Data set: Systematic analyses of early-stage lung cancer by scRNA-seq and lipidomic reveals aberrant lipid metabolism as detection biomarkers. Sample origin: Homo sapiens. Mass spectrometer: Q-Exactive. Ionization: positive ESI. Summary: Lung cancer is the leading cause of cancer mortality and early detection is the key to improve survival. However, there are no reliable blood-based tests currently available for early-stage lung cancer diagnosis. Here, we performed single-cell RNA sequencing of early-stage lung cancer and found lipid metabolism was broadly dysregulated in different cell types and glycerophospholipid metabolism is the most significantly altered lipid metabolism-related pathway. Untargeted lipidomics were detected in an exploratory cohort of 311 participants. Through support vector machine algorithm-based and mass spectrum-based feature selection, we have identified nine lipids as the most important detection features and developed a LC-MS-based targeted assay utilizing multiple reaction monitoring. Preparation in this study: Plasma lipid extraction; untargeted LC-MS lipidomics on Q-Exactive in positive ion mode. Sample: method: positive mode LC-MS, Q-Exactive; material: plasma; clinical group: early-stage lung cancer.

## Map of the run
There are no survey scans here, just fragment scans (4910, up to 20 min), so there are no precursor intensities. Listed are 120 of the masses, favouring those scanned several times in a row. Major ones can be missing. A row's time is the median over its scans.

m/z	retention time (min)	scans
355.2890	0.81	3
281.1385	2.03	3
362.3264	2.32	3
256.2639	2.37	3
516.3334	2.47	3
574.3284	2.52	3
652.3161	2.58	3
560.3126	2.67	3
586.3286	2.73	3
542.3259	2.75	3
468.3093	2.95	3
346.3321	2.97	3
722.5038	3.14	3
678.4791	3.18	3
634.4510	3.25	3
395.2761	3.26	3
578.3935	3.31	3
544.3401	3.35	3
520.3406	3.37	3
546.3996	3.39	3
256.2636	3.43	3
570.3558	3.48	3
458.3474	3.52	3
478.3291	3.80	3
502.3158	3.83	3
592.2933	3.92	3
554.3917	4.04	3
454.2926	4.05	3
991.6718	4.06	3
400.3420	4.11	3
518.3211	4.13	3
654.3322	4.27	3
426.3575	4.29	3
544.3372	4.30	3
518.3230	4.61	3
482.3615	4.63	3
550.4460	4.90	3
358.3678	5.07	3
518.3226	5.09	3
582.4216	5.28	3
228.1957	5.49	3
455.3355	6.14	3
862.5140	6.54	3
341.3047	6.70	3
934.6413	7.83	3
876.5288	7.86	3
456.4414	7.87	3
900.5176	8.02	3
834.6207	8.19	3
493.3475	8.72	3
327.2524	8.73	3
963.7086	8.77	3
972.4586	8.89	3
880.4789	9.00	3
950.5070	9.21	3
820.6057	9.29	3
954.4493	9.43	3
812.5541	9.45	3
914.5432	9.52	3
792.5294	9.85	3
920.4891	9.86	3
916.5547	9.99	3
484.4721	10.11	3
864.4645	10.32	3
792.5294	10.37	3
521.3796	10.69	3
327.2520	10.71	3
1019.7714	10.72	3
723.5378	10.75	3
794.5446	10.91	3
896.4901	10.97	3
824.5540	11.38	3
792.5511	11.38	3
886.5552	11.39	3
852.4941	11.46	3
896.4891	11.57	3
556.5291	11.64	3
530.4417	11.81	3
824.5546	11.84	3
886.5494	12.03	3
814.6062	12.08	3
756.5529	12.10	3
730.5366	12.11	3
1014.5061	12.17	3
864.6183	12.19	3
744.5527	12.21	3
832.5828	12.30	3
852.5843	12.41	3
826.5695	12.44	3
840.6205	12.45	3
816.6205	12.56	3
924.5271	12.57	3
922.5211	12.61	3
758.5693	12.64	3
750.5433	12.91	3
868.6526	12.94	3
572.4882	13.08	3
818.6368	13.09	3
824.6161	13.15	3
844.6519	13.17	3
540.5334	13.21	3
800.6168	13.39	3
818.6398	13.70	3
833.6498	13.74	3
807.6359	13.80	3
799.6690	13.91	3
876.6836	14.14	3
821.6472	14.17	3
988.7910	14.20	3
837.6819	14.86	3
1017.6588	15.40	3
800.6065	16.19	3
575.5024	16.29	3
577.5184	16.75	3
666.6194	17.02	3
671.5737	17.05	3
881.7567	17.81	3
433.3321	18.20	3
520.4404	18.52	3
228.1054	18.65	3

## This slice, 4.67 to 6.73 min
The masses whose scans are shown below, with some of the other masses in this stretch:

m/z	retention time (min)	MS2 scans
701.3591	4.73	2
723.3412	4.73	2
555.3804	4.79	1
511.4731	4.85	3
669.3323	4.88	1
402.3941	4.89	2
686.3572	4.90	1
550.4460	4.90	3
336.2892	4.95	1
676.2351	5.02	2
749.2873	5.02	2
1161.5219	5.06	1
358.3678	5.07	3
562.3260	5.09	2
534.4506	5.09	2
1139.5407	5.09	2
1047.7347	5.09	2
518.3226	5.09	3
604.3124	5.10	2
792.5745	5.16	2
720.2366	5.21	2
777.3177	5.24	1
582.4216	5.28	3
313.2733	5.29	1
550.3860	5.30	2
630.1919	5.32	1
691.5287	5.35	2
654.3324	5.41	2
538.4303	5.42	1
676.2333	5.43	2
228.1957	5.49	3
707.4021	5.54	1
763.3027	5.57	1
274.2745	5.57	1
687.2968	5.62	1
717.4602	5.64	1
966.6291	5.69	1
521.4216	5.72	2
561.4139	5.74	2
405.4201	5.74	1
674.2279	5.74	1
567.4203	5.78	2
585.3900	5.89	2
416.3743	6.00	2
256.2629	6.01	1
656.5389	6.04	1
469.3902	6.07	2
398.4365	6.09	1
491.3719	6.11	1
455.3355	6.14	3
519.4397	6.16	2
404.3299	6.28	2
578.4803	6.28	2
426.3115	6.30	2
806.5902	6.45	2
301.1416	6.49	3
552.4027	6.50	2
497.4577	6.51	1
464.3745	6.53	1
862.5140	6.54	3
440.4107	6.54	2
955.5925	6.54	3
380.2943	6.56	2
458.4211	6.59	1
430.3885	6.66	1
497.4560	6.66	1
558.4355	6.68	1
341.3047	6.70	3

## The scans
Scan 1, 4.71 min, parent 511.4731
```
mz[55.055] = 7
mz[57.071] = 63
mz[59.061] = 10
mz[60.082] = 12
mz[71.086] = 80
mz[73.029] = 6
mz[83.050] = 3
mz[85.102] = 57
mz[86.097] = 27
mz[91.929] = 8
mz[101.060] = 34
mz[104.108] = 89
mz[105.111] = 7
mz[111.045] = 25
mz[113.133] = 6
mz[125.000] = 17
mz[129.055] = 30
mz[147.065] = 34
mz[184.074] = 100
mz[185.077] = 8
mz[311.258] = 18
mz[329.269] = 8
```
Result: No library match. No confident formula. Fragments with one fitting formula: 113.133 C8H17+, 104.108 C5H14NO+, 86.097 C5H12N+, 85.102 C6H13+, 73.029 C3H5O2+, 71.086 C5H11+, 60.082 C3H10N+, 59.061 C2H7N2+, 57.071 C4H9+, 55.055 C4H7+. Often a marker: 104.108 (choline); isomers are possible.

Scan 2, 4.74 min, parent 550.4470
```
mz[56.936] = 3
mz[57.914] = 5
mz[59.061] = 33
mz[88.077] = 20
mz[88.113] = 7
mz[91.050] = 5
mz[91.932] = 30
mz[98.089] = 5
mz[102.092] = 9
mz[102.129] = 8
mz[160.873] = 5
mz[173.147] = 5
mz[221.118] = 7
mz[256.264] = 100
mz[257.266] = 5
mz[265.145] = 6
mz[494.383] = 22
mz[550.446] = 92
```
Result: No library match. No confident formula. Fragments with one fitting formula: 102.129 C6H16N+, 88.113 C5H14N+, 88.077 C4H10NO+, 59.061 C2H7N2+.

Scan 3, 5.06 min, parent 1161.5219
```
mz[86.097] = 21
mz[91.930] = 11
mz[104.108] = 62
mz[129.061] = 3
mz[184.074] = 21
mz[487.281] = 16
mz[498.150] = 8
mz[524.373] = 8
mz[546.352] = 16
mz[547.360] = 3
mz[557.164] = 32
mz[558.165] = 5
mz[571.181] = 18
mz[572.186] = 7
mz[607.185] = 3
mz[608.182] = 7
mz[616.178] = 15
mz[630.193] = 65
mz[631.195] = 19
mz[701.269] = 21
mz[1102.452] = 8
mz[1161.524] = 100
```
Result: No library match. No confident formula. Losses from the precursor: C3H9N to 1102.452. Fragments with one fitting formula: 104.108 C5H14NO+, 86.097 C5H12N+. Often a marker: 104.108 (choline); isomers are possible.

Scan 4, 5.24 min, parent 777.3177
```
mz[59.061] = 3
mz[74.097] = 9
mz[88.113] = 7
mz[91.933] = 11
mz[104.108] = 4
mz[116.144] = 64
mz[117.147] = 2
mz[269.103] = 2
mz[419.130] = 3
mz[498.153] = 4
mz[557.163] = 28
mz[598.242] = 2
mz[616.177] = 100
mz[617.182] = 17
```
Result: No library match. No confident formula. Fragments with one fitting formula: 116.144 C7H18N+, 88.113 C5H14N+, 74.097 C4H12N+.

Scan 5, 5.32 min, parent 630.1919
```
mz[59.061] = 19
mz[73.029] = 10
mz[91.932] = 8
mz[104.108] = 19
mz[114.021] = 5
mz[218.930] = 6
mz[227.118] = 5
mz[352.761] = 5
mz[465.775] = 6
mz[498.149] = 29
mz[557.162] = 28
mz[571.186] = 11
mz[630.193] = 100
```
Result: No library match. No confident formula. Losses from the precursor: C5H8O4 to 498.149. Fragments with one fitting formula: 104.108 C5H14NO+, 73.029 C3H5O2+, 59.061 C2H7N2+. Often a marker: 104.108 (choline); isomers are possible.

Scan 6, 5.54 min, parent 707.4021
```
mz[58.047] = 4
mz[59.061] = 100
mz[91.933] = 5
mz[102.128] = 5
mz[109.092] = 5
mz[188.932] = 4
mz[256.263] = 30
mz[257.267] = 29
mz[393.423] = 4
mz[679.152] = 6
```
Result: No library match. No confident formula. Fragments with one fitting formula: 102.128 C6H16N+, 59.061 C2H7N2+.

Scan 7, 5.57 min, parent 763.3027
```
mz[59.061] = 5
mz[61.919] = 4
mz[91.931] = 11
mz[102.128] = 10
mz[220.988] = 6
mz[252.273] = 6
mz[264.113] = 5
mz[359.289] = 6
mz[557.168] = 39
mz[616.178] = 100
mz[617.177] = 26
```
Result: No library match. No confident formula. Fragments with one fitting formula: 102.128 C6H16N+, 59.061 C2H7N2+.

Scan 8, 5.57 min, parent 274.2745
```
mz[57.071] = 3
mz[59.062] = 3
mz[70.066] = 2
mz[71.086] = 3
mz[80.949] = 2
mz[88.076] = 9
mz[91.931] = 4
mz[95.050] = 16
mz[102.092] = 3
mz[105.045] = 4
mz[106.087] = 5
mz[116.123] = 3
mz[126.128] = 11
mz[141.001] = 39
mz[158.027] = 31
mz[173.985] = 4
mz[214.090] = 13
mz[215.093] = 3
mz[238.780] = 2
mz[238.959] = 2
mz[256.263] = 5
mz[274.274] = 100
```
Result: The ion is C16H36NO2+.

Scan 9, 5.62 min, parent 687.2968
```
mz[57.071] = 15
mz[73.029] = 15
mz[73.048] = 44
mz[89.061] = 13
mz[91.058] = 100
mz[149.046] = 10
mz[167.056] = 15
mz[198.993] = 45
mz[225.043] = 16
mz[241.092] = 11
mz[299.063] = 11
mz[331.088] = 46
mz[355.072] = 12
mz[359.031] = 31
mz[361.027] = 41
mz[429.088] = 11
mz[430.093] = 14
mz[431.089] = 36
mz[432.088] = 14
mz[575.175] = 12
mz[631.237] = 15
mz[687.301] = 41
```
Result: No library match. No confident formula. Losses from the precursor: C4H8 to 631.237. Fragments with one fitting formula: 89.061 C4H9O2+, 73.029 C3H5O2+, 57.071 C4H9+.

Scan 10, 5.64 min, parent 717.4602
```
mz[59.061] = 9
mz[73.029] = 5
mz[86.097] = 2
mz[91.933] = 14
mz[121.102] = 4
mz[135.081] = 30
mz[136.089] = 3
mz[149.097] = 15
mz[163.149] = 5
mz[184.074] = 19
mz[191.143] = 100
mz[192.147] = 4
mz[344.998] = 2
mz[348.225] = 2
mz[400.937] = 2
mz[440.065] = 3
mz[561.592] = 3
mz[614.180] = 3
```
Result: [M+NH4]+ of C42H57N3O6, probably Antioxidant TH-1790, Cc1cc(C(C)(C)C)c(O)c(C)c1Cn1c(=O)n(Cc2c(C)cc(C(C)(C)C)c(O)c2C)c(=O)n(Cc2c(C)cc(C(C)(C)C)c(O)c2C)c1=O. Estimated probability 0.80.
Possible structures for C42H57N3O6 [M+NH4]+ (probability):
  Antioxidant TH-1790, Cc1cc(C(C)(C)C)c(O)c(C)c1Cn1c(=O)n(Cc2c(C)cc(C(C)(C)C)c(O)c2C)c(=O)n(Cc2c(C)cc(C(C)(C)C)c(O)c2C)c1=O 0.80
  none of these 0.20
Peak assignments:
  59.061 = C2H7N2+
  73.029 = C3H5O2+
  121.102 = C9H13+
  135.081 = C9H11O+
  149.097 = C10H13O+
  163.149 = C12H19+
  191.143 = C13H19O+ (*Cc1c(C)cc(C(C)(C)C)c(O)c1C)

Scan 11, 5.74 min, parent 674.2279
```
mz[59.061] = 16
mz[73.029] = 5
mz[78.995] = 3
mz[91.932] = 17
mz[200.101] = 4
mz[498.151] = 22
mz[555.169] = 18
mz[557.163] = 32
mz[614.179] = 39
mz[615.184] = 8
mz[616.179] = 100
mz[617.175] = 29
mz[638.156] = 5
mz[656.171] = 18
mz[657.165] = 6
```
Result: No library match. No confident formula. Fragments with one fitting formula: 73.029 C3H5O2+, 59.061 C2H7N2+.

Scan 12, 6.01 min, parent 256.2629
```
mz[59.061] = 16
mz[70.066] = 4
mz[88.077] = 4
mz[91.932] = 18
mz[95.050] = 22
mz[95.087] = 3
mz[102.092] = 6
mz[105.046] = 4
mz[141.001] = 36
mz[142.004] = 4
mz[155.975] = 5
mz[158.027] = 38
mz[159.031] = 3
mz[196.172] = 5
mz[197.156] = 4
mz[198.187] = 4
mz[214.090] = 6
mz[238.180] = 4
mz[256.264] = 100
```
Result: Tentative composition C16H34NO+.

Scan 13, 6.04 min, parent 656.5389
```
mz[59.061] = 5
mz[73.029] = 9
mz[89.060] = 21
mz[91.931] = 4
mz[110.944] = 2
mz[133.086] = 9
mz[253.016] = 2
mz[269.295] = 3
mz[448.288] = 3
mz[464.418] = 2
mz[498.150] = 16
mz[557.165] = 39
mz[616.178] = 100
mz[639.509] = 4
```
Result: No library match. No confident formula. Fragments with one fitting formula: 89.060 C4H9O2+, 73.029 C3H5O2+, 59.061 C2H7N2+. Often a marker: 89.060 (polyethylene glycol unit); isomers are possible.

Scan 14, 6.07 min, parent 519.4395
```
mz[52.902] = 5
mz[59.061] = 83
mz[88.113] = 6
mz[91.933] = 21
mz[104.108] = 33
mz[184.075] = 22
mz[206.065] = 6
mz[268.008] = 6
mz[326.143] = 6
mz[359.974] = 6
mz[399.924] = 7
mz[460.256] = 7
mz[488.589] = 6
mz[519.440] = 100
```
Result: The ion is C31H60NaO4+. This ion alone may not settle the call. Some main peaks are unassigned, so the spectrum may be mixed.

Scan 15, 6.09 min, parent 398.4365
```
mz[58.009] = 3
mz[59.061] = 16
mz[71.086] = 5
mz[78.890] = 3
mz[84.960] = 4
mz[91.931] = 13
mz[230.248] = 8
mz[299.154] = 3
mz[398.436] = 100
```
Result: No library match. No confident formula. Fragments with one fitting formula: 71.086 C5H11+, 59.061 C2H7N2+.

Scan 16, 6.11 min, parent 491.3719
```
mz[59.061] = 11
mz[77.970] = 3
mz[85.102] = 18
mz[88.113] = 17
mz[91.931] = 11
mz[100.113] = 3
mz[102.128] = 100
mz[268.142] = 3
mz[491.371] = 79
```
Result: Tentative composition C28H52NaO5+. This ion alone may not settle the call. Some main peaks are unassigned, so the spectrum may be mixed.

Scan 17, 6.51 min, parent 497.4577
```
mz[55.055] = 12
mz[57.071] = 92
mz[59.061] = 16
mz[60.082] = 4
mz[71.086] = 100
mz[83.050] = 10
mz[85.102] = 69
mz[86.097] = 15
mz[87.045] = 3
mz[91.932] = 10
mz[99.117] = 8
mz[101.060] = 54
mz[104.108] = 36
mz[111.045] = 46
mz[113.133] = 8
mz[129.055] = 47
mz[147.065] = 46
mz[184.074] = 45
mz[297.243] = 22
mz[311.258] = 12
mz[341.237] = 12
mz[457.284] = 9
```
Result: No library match. No confident formula. Fragments with one fitting formula: 113.133 C8H17+, 104.108 C5H14NO+, 99.117 C7H15+, 86.097 C5H12N+, 85.102 C6H13+, 71.086 C5H11+, 59.061 C2H7N2+, 57.071 C4H9+, 55.055 C4H7+. Often a marker: 104.108 (choline); isomers are possible.

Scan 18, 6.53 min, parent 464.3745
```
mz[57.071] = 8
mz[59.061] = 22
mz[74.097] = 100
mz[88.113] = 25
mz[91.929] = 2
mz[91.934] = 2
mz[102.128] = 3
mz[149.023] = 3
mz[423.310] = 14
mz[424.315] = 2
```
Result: Tentative composition C28H50NO4+. A better scan would help confirm this. Estimated probability 0.83.
Peak assignments:
  57.071 = C4H9+
  74.097 = C4H12N+
  88.113 = C5H14N+

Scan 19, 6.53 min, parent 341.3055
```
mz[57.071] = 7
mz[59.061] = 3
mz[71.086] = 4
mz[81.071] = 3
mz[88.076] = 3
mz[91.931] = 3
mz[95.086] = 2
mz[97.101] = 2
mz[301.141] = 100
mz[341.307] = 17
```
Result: The ion is C21H41O3+. Some main peaks are unassigned, so the spectrum may be mixed.

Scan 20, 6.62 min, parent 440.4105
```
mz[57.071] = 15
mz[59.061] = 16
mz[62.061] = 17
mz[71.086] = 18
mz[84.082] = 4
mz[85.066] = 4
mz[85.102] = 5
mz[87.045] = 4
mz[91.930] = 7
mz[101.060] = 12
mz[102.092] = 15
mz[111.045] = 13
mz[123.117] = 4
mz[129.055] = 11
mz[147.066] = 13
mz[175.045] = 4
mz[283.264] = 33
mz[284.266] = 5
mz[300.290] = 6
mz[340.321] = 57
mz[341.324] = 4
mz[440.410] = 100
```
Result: Likely formula C27H53NO3 ([M+H]+, ion C27H54NO3+). A better scan would help confirm this. Estimated probability 0.91.
Possible structures for C27H53NO3 [M+H]+ (probability):
  CCCCCCCCCCCCCCCC(=O)OCCN1C(C)(C)CC(O)CC1(C)C (in silico) 0.18
  none of these 0.82
Peak assignments:
  57.071 = C4H9+
  62.061 = C2H8NO+
  71.086 = C5H11+
  84.082 = C5H10N+
  85.066 = C5H9O+
  85.102 = C6H13+
  87.045 = C4H7O2+
  101.060 = C5H9O2+
  102.092 = C5H12NO+
  111.045 = C6H7O2+
  123.117 = C9H15+
  129.055 = C6H9O3+
  283.264 = C18H35O2+
  300.290 = C18H38NO2+
  340.321 = C21H42NO2+
  440.410 = precursor

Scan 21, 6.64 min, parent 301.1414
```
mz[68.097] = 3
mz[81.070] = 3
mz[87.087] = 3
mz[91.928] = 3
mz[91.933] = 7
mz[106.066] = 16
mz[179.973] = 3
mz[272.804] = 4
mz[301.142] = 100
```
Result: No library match. No confident formula. Fragments with one fitting formula: 106.066 C7H8N+, 81.070 C6H9+.

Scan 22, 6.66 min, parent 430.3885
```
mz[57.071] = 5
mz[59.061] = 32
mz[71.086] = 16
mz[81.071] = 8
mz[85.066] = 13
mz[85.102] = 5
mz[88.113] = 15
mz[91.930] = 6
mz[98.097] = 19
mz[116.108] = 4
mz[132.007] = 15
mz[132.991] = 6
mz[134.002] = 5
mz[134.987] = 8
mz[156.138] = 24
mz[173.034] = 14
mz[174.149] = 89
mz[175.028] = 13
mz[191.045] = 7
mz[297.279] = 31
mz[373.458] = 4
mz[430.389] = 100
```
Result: Likely formula C25H51NO4 ([M+H]+, ion C25H52NO4+). Estimated probability 0.90. Class: Fatty Acyls. A better scan would help confirm this.
Possible structures for C25H51NO4 [M+H]+ (probability):
  CCCCCCCCCCCCCCCC(=O)OC(C)CN(CC(C)O)CC(C)O (in silico) 0.17
  none of these 0.83
Peak assignments:
  57.071 = C4H9+
  71.086 = C5H11+
  81.071 = C6H9+
  85.066 = C5H9O+
  85.102 = C6H13+
  88.113 = C5H14N+
  98.097 = C6H12N+
  116.108 = C6H14NO+
  156.138 = C9H18NO+
  174.149 = C9H20NO2+
  297.279 = C19H37O2+
  430.389 = precursor

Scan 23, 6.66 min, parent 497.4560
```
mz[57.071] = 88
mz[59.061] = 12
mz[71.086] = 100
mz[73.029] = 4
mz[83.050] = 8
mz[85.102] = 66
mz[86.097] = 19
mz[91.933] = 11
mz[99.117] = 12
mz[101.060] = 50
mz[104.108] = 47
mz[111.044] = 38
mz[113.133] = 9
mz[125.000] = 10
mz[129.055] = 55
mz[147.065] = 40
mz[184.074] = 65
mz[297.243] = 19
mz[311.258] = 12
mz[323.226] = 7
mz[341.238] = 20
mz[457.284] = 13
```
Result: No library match. No confident formula. Fragments with one fitting formula: 113.133 C8H17+, 104.108 C5H14NO+, 99.117 C7H15+, 86.097 C5H12N+, 85.102 C6H13+, 71.086 C5H11+, 59.061 C2H7N2+, 57.071 C4H9+. Often a marker: 104.108 (choline); isomers are possible.

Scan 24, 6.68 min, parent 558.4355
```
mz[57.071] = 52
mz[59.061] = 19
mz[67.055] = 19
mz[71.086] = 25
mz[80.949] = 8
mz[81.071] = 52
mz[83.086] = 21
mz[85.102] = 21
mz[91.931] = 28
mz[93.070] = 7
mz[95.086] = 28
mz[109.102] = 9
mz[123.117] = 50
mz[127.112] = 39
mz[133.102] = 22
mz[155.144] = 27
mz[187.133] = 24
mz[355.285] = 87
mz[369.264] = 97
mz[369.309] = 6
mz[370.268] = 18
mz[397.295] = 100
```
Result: Tentative composition C31H60NO7+.
Peak assignments:
  57.071 = C4H9+
  67.055 = C5H7+
  71.086 = C5H11+
  81.071 = C6H9+
  83.086 = C6H11+
  85.102 = C6H13+
  93.070 = C7H9+
  95.086 = C7H11+
  109.102 = C8H13+
  123.117 = C9H15+
  127.112 = C8H15O+
  133.102 = C10H13+
  155.144 = C10H19O+
  187.133 = C10H19O3+
  355.285 = C21H39O4+
  369.264 = C21H37O5+
  397.295 = C23H41O5+

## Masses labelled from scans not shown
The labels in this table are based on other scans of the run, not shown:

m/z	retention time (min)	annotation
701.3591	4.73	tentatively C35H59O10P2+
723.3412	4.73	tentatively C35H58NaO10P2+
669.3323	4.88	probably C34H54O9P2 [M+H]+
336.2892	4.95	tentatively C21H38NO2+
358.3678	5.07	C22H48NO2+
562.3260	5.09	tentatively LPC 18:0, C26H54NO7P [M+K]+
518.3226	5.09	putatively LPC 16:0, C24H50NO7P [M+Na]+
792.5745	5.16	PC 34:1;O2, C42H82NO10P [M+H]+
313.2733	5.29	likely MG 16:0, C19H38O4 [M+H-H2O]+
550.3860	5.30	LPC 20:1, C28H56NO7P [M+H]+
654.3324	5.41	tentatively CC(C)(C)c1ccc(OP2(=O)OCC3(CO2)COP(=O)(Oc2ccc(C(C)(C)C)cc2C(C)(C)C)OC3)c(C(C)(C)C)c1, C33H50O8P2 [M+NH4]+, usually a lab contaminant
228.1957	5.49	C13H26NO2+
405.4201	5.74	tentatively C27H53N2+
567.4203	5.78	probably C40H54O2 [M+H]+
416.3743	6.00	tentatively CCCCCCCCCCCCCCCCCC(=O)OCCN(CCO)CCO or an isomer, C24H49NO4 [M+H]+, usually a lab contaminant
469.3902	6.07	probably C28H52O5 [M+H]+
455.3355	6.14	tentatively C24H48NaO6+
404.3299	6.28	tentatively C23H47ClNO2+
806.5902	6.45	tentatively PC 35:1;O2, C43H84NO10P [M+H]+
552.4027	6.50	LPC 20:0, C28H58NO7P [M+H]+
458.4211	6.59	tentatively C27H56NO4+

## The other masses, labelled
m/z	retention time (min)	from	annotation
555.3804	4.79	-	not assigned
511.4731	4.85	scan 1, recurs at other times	not assigned (perhaps background, or a peak's tail)
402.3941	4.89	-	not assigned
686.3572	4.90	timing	probably [M+NH4]+ of the molecule that gives 669.3323 (C34H54O9P2)
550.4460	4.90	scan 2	not assigned
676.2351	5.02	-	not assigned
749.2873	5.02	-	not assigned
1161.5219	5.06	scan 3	not assigned
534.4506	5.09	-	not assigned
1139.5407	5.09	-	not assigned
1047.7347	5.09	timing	probably [2M+H]+ of the molecule that gives 562.3260 (tentatively LPC 18:0)
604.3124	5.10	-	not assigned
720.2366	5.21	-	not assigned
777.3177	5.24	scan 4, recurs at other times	not assigned (perhaps background, or a peak's tail)
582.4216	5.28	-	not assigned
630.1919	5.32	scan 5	not assigned
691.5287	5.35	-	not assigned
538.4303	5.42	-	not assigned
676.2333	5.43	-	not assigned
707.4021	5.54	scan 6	not assigned
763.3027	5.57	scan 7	not assigned
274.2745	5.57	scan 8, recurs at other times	probably C16H36NO2+ (perhaps background, or a peak's tail)
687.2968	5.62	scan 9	not assigned
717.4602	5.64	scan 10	likely Antioxidant TH-1790, C42H57N3O6 [M+NH4]+, usually a lab contaminant
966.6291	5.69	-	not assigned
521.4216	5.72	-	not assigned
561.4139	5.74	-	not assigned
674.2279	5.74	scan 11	not assigned
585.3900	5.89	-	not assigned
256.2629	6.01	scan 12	tentatively C16H34NO+
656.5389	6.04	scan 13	not assigned
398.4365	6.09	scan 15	not assigned
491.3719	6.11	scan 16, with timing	probably [M+Na]+ of the molecule that gives 469.3902 (C28H52O5)
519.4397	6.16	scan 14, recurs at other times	probably C31H60NaO4+ (the spectrum may be mixed) (perhaps background, or a peak's tail)
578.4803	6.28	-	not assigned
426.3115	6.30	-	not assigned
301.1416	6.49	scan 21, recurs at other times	not assigned (perhaps background, or a peak's tail)
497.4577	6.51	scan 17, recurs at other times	not assigned (perhaps background, or a peak's tail)
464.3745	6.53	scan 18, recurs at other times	tentatively C28H50NO4+ (perhaps background, or a peak's tail)
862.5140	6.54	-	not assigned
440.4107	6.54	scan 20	probably C27H53NO3 [M+H]+
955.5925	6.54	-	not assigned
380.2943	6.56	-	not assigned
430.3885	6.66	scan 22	probably C25H51NO4 [M+H]+
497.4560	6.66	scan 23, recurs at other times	not assigned (perhaps background, or a peak's tail)
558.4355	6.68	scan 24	tentatively C31H60NO7+
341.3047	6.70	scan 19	probably C21H41O3+ (the spectrum may be mixed)

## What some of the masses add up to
- At 4.88 min, 2 masses probably come from one molecule, C34H54O9P2: 669.3323 [M+H]+ and 686.3572 [M+NH4]+.
- At 5.09 min, 2 masses probably come from one molecule, tentatively LPC 18:0 (C26H54NO7P): 562.3260 [M+K]+ and 1047.7347 [2M+H]+.
- At 6.07 min, 2 masses probably come from one molecule, C28H52O5: 469.3902 [M+H]+ and 491.3719 [M+Na]+.